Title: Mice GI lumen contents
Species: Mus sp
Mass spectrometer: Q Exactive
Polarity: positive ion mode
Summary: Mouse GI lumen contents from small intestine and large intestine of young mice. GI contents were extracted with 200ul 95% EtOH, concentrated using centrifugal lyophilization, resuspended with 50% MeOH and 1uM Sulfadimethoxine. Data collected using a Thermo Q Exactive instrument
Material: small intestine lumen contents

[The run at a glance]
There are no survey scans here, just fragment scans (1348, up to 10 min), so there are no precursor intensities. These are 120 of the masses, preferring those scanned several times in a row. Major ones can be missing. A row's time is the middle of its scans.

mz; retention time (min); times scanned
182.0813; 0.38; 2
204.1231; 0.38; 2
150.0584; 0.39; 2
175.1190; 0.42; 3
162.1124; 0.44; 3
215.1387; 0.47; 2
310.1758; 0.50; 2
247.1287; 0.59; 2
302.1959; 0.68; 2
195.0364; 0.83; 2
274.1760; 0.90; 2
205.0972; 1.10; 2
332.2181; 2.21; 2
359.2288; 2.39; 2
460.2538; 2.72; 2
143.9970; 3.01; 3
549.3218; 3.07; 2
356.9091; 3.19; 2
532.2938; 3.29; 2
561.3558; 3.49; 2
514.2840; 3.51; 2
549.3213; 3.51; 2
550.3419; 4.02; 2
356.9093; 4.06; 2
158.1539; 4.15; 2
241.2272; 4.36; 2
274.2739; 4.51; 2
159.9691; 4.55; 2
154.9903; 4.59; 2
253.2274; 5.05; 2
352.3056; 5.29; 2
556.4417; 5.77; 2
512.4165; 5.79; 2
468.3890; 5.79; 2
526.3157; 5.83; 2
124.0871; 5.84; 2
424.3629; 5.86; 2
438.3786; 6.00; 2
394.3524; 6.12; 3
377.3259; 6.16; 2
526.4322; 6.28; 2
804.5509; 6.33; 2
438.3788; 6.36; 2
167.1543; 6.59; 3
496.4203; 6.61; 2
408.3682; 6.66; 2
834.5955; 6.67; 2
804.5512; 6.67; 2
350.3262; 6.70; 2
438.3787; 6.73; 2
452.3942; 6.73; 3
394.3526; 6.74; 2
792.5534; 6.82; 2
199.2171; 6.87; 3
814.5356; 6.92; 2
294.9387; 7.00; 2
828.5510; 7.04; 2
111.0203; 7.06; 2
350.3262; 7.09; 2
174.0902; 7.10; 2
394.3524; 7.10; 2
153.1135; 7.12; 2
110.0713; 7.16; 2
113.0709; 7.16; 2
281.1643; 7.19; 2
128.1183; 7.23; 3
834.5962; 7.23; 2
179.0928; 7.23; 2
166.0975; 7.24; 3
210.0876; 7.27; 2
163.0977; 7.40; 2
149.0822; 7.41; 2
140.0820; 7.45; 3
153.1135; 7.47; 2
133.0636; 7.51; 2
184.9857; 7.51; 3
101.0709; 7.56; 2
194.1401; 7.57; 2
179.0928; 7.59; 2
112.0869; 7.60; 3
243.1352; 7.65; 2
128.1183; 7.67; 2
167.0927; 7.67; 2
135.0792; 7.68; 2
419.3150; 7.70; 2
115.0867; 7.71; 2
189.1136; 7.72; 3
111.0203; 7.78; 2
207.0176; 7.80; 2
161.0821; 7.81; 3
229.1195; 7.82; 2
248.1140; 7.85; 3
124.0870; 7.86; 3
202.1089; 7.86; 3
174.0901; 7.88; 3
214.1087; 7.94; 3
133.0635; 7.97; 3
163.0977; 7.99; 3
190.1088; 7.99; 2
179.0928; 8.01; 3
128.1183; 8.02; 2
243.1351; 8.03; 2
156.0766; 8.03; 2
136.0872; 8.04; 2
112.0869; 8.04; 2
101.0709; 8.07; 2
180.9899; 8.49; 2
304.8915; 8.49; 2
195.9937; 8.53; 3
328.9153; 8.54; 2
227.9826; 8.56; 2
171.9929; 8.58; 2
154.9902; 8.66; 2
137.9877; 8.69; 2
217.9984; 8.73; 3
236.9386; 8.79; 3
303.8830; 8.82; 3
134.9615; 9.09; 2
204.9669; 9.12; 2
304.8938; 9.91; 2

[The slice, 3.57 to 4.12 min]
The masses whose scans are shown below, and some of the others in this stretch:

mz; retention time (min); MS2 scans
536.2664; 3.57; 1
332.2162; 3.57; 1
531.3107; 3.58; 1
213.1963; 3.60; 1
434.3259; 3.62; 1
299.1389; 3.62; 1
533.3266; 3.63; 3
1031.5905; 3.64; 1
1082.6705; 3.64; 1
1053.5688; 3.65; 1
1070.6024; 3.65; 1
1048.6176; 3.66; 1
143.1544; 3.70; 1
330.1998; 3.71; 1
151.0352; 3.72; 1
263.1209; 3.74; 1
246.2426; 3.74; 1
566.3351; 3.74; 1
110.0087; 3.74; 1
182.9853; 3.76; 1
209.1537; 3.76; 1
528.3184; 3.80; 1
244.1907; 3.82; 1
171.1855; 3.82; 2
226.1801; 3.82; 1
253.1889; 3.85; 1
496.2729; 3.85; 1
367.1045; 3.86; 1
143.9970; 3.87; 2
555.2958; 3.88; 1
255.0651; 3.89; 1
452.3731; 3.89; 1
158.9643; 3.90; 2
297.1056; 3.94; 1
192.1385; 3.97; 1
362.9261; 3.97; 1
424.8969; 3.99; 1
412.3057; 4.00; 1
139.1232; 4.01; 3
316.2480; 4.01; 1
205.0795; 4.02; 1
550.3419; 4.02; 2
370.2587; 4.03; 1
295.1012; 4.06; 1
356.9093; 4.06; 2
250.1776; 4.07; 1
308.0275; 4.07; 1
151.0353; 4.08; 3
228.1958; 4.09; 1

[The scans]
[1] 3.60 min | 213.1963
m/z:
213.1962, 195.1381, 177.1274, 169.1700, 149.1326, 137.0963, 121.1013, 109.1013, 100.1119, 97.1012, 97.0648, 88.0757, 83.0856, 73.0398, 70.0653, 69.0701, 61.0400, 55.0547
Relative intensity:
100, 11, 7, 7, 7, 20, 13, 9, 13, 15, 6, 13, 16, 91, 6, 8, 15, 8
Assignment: C12H25N2O+; most likely C12H24N2O as [M+H]+. No structure assigned. Estimated probability 0.84.
Peaks:
  213.1962 precursor
  169.1700 C10H21N2+ (loss of C2H4O)
  149.1326 C11H17+
  121.1013 C9H13+
  109.1013 C8H13+
  100.1119 C6H14N+
  97.1012 C7H13+
  97.0648 C6H9O+
  88.0757 C4H10NO+
  83.0856 C6H11+
  73.0398 C2H5N2O+
  70.0653 C4H8N+
  69.0701 C5H9+
  55.0547 C4H7+

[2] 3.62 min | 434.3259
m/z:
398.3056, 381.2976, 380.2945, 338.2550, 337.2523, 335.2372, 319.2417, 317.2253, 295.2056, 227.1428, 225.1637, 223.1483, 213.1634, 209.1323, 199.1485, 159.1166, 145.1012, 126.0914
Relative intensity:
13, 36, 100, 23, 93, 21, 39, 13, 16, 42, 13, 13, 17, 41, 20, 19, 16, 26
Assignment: Composition C26H44NO4+; not identified further. Estimated probability 0.93. Likely class: Steroids and steroid derivatives.
Peaks:
  398.3056 C26H40NO2+ (loss of 2 H2O)
  380.2945 C26H38NO+ (loss of 3 H2O)
  337.2523 C24H33O+
  335.2372 C24H31O+
  319.2417 C24H31+
  317.2253 C24H29+
  227.1428 C16H19O+
  225.1637 C17H21+
  223.1483 C17H19+
  213.1634 C16H21+
  209.1323 C16H17+
  199.1485 C15H19+
  159.1166 C12H15+
  145.1012 C11H13+
  126.0914 C7H12NO+

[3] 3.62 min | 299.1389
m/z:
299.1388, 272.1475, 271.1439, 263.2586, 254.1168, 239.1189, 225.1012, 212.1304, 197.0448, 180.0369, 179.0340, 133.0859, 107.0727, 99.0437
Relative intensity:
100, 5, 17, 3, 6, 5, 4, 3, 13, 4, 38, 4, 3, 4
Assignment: Tentative composition C17H19N2O3+. A better scan would help confirm this.

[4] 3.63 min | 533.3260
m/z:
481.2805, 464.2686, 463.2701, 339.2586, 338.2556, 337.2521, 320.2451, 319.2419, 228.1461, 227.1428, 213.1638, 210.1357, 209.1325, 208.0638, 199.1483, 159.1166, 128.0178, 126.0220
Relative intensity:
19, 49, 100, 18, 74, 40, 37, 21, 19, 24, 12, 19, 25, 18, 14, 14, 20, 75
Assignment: Tentative composition C26H49N2O7S+. Estimated probability 0.83. Likely class: Steroids and steroid derivatives.
Peaks:
  464.2686 C22H42NO7S+ (loss of C4H7N)
  338.2556 C19H34N2O3+•
  320.2451 C19H32N2O2+•
  227.1428 C16H19O+
  213.1638 C16H21+
  210.1357 C11H18N2O2+•
  208.0638 C7H14NO4S+
  199.1483 C15H19+
  159.1166 C12H15+
  126.0220 C2H8NO3S+

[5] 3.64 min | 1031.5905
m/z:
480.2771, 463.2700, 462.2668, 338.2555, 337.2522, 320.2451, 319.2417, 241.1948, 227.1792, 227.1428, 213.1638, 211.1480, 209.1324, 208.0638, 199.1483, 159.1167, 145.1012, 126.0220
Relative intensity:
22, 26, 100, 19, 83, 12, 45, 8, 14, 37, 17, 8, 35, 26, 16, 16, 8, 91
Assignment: Composition C52H91N2O14S2+; not identified further. Estimated probability 1.00. Likely class: Steroids and steroid derivatives.
Peaks:
  462.2668 C26H40NO4S+
  241.1948 C18H25+
  227.1792 C17H23+
  227.1428 C16H19O+
  213.1638 C16H21+
  211.1480 C16H19+
  208.0638 C7H14NO4S+
  199.1483 C15H19+
  159.1167 C12H15+
  145.1012 C11H13+
  126.0220 C2H8NO3S+

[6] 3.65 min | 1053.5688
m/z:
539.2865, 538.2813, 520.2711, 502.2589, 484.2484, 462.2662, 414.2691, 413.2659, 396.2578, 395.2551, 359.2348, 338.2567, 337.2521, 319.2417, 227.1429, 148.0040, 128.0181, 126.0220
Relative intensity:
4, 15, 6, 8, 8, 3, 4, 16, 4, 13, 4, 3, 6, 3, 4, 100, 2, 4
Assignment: Composition C52H90N2NaO14S2+; not identified further. Estimated probability 1.00. Likely class: Steroids and steroid derivatives.
Peaks:
  148.0040 C2H7NNaO3S+
  126.0220 C2H8NO3S+

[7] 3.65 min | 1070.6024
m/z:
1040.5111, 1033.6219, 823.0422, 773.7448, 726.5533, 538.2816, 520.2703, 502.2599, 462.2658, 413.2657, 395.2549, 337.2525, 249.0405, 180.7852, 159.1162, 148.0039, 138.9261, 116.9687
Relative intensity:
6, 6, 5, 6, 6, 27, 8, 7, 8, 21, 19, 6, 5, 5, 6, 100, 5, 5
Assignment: Composition C52H93N3NaO14S2+; not identified further. This ion alone may not settle the call. Estimated probability 0.92.
Peaks:
  159.1162 C12H15+

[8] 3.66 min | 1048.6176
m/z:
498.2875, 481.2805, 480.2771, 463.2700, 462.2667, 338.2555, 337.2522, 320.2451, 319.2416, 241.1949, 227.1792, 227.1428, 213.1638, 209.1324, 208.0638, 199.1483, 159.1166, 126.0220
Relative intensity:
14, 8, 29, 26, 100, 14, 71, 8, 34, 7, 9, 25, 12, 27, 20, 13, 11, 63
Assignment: Likely Taurocholic acid, CC(CCC(=O)NCCS(=O)(=O)O)C1CCC2C3C(O)CC4CC(O)CCC4(C)C3CC(O)C12C or a close isomer (C26H45NO7S, [2M+NH4]+). Estimated probability 0.76. Likely class: Steroids and steroid derivatives. This ion alone may not settle the call.
Peaks:
  241.1949 C18H25+
  227.1792 C17H23+
  227.1428 C16H19O+
  213.1638 C16H21+
  208.0638 C7H14NO4S+
  199.1483 C15H19+
  159.1166 C12H15+
  126.0220 C2H8NO3S+

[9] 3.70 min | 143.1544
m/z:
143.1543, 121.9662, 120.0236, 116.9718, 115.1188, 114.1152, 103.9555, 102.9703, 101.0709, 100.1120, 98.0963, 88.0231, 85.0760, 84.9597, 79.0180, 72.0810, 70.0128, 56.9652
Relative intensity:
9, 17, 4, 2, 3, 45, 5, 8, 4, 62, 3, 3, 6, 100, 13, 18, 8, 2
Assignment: C8H19N2+; most likely C8H18N2 as [M+H]+. No structure assigned. Some main peaks are unassigned, so the spectrum may be mixed.

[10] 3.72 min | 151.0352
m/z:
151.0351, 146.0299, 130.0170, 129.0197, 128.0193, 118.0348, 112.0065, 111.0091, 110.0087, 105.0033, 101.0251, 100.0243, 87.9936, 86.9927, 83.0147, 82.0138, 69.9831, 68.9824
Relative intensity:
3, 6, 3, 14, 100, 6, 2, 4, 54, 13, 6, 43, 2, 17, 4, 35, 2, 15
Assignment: Probably not a sample metabolite as such: magnesium adduct ion, MgC5H7N2O2+. Estimated probability 0.79.

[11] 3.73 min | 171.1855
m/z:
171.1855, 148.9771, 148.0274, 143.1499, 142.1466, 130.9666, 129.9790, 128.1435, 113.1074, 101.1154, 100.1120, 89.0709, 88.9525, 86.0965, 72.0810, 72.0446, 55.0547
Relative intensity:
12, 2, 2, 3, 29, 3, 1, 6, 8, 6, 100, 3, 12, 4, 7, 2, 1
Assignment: C10H23N2+; most likely C10H22N2 as [M+H]+. No structure assigned. Estimated probability 0.89.
Ranked candidates for C10H22N2 [M+H]+:
  N,N,N',N'-tetraethylethene-1,2-diamine, CCN(C=CN(CC)CC)CC, p=0.17
  none of these, p=0.83
Peaks:
  171.1855 precursor
  128.1435 C8H18N+ (loss of C2H5N)
  113.1074 C6H13N2+ (loss of C4H10)
  100.1120 C6H14N+ (loss of C4H9N)
  86.0965 C5H12N+ (loss of C5H11N)
  72.0810 C4H10N+ (loss of C6H13N)

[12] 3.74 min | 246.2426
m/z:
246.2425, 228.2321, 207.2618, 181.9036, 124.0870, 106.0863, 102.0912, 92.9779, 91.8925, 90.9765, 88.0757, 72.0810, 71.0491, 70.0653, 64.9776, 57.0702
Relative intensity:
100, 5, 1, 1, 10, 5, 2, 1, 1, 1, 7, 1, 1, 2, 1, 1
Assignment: Composition C14H32NO2+; not identified further. Estimated probability 1.00. Likely class: Fatty Acyls.
Peaks:
  246.2425 precursor
  228.2321 C14H30NO+ (loss of H2O)
  71.0491 C4H7O+
  57.0702 C4H9+

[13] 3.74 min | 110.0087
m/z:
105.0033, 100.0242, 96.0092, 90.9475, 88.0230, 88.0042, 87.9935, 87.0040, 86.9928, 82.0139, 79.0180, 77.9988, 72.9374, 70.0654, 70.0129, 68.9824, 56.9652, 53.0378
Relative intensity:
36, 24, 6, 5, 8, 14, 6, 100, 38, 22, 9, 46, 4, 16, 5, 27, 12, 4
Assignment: Probably not a sample metabolite as such: magnesium adduct ion, MgC3H4NO2+. Estimated probability 0.96.

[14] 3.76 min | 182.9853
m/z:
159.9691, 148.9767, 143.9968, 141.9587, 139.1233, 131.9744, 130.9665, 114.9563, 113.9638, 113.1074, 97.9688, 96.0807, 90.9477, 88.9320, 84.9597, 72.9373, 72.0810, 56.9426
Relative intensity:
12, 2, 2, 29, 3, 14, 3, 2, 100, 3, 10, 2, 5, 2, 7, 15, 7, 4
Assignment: Reads as inorganic or metal-containing ion. Estimated probability 0.80.

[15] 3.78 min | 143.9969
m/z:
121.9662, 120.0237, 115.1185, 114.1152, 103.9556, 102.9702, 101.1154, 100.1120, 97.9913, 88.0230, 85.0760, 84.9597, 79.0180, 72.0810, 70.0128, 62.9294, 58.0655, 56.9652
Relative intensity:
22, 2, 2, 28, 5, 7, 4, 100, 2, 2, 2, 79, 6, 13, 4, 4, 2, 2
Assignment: Reads as inorganic or metal-containing ion. A better scan would help confirm this. Estimated probability 0.78.

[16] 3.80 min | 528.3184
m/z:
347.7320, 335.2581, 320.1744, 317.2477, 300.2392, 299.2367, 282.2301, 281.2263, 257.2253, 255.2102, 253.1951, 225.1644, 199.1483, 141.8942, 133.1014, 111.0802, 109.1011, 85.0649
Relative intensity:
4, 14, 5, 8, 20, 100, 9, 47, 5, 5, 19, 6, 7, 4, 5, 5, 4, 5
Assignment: C27H46NO9+; most likely C27H42O9 as [M+NH4]+. No structure assigned. Estimated probability 0.92. Likely class: Steroids and steroid derivatives.
Peaks:
  335.2581 C21H35O3+
  317.2477 C21H33O2+
  299.2367 C21H31O+
  281.2263 C21H29+
  255.2102 C19H27+
  253.1951 C19H25+
  225.1644 C17H21+
  199.1483 C15H19+
  133.1014 C10H13+
  111.0802 C7H11O+
  109.1011 C8H13+
  85.0649 C5H9O+

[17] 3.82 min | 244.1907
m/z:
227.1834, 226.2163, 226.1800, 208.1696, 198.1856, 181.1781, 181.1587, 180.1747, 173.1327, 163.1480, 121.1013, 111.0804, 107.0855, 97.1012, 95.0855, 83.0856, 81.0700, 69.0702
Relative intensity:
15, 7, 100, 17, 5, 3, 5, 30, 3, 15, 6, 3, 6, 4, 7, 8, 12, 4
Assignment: C13H26NO3+; most likely C13H25NO3 as [M+H]+. No structure assigned. Estimated probability 0.97. Likely class: Fatty Acyls.
Ranked candidates for C13H25NO3 [M+H]+:
  13-amino-13-oxotridecanoic acid, NC(=O)CCCCCCCCCCCC(=O)O (in silico), p=0.21
  none of these, p=0.79
Peaks:
  226.1800 C13H24NO2+ (loss of H2O)
  208.1696 C13H22NO+ (loss of 2 H2O)
  198.1856 C12H24NO+ (loss of CH2O2)
  181.1587 C12H21O+ (loss of CH5NO2)
  180.1747 C12H22N+ (loss of CH2O2 + H2O)
  163.1480 C12H19+
  121.1013 C9H13+
  107.0855 C8H11+
  97.1012 C7H13+
  95.0855 C7H11+
  83.0856 C6H11+
  81.0700 C6H9+

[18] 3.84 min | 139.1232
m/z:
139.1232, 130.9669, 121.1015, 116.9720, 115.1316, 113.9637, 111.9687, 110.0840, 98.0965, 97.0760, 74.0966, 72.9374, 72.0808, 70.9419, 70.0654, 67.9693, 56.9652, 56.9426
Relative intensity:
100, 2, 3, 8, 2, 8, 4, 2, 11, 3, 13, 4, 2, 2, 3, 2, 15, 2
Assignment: Tentative composition C8H15N2+. The call may need more than this one scan.

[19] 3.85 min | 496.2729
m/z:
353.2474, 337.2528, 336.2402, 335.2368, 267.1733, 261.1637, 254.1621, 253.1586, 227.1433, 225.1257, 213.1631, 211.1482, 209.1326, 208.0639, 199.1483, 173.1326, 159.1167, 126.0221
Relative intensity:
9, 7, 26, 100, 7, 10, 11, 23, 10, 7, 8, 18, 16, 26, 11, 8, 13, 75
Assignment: Composition C26H42NO6S+; not identified further. Estimated probability 0.99. Likely class: Steroids and steroid derivatives.
Ranked candidates:
  7-oxo-taurodeoxycholate, CC(CCC(=O)NCCS(=O)(=O)O)C1CCC2C3C(=O)CC4CC(O)CCC4(C)C3CC(O)C12C as [M+H-H2O]+, p=0.16
  CC(CCC(=O)NCCS(=O)(=O)O)C1CCC2C3=CCC4CC(O)CCC4(C)C3=CC(O)C21C as [M+H]+ (in silico), p=0.07
  none of these, p=0.77
Peaks:
  353.2474 C24H33O2+
  337.2528 C24H33O+
  335.2368 C24H31O+
  261.1637 C20H21+
  253.1586 C18H21O+
  227.1433 C16H19O+
  213.1631 C16H21+
  211.1482 C16H19+
  209.1326 C16H17+
  208.0639 C7H14NO4S+
  199.1483 C15H19+
  173.1326 C13H17+
  159.1167 C12H15+
  126.0221 C2H8NO3S+

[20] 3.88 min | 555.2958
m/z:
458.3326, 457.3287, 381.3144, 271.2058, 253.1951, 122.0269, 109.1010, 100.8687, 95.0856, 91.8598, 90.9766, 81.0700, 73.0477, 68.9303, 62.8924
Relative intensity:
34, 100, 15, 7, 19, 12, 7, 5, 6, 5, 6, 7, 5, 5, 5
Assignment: C27H48NaO8S+; most likely C27H48O8S as [M+Na]+. No structure assigned. Estimated probability 0.92. Likely class: Steroids and steroid derivatives.
Peaks:
  457.3287 C27H46NaO4+ (loss of H2O4S)
  271.2058 C19H27O+
  253.1951 C19H25+
  109.1010 C8H13+
  95.0856 C7H11+
  81.0700 C6H9+

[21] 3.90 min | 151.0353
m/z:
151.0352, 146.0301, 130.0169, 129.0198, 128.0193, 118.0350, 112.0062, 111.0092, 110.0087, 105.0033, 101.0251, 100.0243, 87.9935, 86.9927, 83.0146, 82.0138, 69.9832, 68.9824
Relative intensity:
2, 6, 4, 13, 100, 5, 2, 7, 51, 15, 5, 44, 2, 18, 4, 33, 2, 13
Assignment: Probably not a sample metabolite as such: magnesium adduct ion, MgC5H7N2O2+. Estimated probability 0.79.

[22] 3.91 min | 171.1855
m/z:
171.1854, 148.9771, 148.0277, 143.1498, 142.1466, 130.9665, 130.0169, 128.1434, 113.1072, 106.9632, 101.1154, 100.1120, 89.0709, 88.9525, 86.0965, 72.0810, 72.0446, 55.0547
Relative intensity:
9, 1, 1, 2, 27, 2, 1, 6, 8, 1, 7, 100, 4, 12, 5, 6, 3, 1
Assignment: C10H23N2+; most likely C10H22N2 as [M+H]+. No structure assigned. Estimated probability 0.89.
Ranked candidates for C10H22N2 [M+H]+:
  N,N,N',N'-tetraethylethene-1,2-diamine, CCN(C=CN(CC)CC)CC, p=0.17
  none of these, p=0.83
Peaks:
  171.1854 precursor
  128.1434 C8H18N+ (loss of C2H5N)
  113.1072 C6H13N2+ (loss of C4H10)
  100.1120 C6H14N+ (loss of C4H9N)
  86.0965 C5H12N+ (loss of C5H11N)
  72.0810 C4H10N+ (loss of C6H13N)

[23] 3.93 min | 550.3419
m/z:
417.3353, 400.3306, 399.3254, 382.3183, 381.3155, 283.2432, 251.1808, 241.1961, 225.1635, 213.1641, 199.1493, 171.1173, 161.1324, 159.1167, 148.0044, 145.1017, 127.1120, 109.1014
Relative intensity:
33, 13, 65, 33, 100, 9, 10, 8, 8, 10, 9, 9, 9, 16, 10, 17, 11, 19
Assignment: Composition C27H52NO8S+; not identified further. A better scan would help confirm this.

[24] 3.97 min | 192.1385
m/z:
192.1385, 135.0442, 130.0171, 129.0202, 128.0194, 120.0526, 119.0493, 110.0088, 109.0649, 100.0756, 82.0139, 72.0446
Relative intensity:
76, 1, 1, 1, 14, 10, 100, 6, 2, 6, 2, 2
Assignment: Composition C12H18NO+; not identified further. Estimated probability 1.00. Likely class: Benzene and substituted derivatives.
Peaks:
  192.1385 precursor
  119.0493 C8H7O+ (loss of C4H11N)
  100.0756 C5H10NO+ (loss of C7H8)

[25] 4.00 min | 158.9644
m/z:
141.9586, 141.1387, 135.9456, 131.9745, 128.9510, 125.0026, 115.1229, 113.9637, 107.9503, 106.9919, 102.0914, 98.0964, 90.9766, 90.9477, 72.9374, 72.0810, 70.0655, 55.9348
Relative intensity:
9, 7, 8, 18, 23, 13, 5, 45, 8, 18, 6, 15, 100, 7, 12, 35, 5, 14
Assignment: Reads as salt cluster ion. Estimated probability 0.80.

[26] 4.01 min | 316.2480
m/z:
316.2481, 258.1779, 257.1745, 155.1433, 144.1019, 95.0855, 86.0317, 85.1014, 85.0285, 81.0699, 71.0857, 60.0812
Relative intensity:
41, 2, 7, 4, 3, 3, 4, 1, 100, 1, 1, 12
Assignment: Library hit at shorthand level: CAR 10:0 | C17H33NO4 | [M+H]+. (acylcarnitine).
Peaks:
  316.2481 precursor
  257.1745 C14H25O4+ (loss of C3H9N)
  155.1433 C10H19O+
  144.1019 C7H14NO2+
  95.0855 C7H11+
  85.1014 C6H13+
  85.0285 C4H5O2+
  81.0699 C6H9+
  71.0857 C5H11+
  60.0812 C3H10N+

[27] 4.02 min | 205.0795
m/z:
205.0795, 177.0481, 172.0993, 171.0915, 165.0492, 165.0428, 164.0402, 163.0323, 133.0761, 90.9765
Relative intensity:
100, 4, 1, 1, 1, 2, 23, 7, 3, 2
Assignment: Composition C11H13N2S+; not identified further. Estimated probability 0.99.
Ranked candidates for C11H12N2S [M+H]+:
  6-methyl-2-prop-2-enylsulfanyl-1H-benzimidazole, C=CCSc1nc2ccc(C)cc2[nH]1, p=0.14
  7-methyl-3,4-dihydro-2H-[1,3]thiazino[3,2-a]benzimidazole, Cc1ccc2nc3n(c2c1)CCCS3, p=0.06
  none of these, p=0.80
Peaks:
  205.0795 precursor
  177.0481 C9H9N2S+ (loss of C2H4)
  164.0402 C8H8N2S+•
  163.0323 C8H7N2S+ (loss of C3H6)
  133.0761 C8H9N2+ (loss of C3H4S)

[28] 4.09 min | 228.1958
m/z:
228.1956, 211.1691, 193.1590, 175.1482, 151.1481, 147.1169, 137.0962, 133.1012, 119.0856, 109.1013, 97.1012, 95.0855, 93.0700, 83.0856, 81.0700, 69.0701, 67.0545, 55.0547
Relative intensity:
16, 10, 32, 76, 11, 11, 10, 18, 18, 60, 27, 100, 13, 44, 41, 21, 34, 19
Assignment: Composition C13H26NO2+; not identified further. Estimated probability 1.00. Likely class: Fatty Acyls.
Peaks:
  228.1956 precursor
  211.1691 C13H23O2+ (loss of NH3)
  193.1590 C13H21O+ (loss of H2O + NH3)
  175.1482 C13H19+ (loss of 2 H2O + NH3)
  151.1481 C11H19+ (loss of C2H7NO2)
  147.1169 C11H15+
  133.1012 C10H13+
  119.0856 C9H11+
  109.1013 C8H13+
  97.1012 C7H13+
  95.0855 C7H11+
  93.0700 C7H9+
  83.0856 C6H11+
  81.0700 C6H9+
  69.0701 C5H9+
  67.0545 C5H7+
  55.0547 C4H7+

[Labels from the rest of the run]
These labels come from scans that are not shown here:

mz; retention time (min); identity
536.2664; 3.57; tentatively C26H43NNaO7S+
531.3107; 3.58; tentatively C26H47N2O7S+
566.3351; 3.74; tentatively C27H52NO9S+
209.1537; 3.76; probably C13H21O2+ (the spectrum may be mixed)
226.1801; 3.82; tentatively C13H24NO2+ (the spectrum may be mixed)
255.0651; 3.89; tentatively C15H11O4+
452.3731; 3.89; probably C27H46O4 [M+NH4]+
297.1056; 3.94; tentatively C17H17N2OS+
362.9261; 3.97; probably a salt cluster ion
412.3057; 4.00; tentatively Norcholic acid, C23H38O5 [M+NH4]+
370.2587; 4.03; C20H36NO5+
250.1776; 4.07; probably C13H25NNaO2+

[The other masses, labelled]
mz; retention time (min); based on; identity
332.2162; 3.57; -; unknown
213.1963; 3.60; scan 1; probably C12H24N2O [M+H]+
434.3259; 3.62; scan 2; C26H44NO4+
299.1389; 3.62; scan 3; tentatively C17H19N2O3+
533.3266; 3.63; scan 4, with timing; probably [M+NH4]+ of the molecule that gives 1048.6176 (likely Taurocholic acid or an isomer)
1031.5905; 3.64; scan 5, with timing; probably [2M+H]+ of the molecule that gives 1048.6176 (likely Taurocholic acid or an isomer)
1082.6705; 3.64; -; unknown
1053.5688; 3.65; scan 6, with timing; probably [2M+Na]+ of the molecule that gives 1048.6176 (likely Taurocholic acid or an isomer)
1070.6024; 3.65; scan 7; probably C52H93N3NaO14S2+
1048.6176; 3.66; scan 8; likely Taurocholic acid or an isomer, C26H45NO7S [2M+NH4]+
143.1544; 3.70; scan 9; probably C8H18N2 [M+H]+ (the spectrum may be mixed)
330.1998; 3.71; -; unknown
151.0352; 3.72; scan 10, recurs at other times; probably a magnesium adduct ion (perhaps background, or a peak's tail)
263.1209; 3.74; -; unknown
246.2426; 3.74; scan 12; C14H32NO2+
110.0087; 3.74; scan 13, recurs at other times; probably a magnesium adduct ion (perhaps background, or a peak's tail)
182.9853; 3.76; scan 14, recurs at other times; probably an inorganic or metal-containing ion (perhaps background, or a peak's tail)
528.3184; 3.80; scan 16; probably C27H42O9 [M+NH4]+
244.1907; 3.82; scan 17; probably C13H25NO3 [M+H]+
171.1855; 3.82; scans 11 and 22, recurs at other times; probably C10H22N2 [M+H]+ (perhaps background, or a peak's tail)
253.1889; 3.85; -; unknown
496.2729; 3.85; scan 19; C26H42NO6S+
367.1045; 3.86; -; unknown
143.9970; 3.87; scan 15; probably an inorganic or metal-containing ion
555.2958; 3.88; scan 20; probably C27H48O8S [M+Na]+
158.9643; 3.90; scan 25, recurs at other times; probably a salt cluster ion (perhaps background, or a peak's tail)
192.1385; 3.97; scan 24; C12H18NO+
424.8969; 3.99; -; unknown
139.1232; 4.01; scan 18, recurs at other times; tentatively C8H15N2+ (perhaps background, or a peak's tail)
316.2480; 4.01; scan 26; putatively CAR 10:0, C17H33NO4 [M+H]+
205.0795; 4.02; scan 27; C11H13N2S+
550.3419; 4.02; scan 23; probably C27H52NO8S+
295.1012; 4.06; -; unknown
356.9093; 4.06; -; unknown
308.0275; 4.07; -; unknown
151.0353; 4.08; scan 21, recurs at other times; probably a magnesium adduct ion (perhaps background, or a peak's tail)
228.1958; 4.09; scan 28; C13H26NO2+

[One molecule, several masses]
- At 3.66 min, 4 masses probably come from one molecule, likely Taurocholic acid or an isomer (C26H45NO7S): 1048.6176 [2M+NH4]+, 533.3266 [M+NH4]+, 1031.5905 [2M+H]+ and 1053.5688 [2M+Na]+.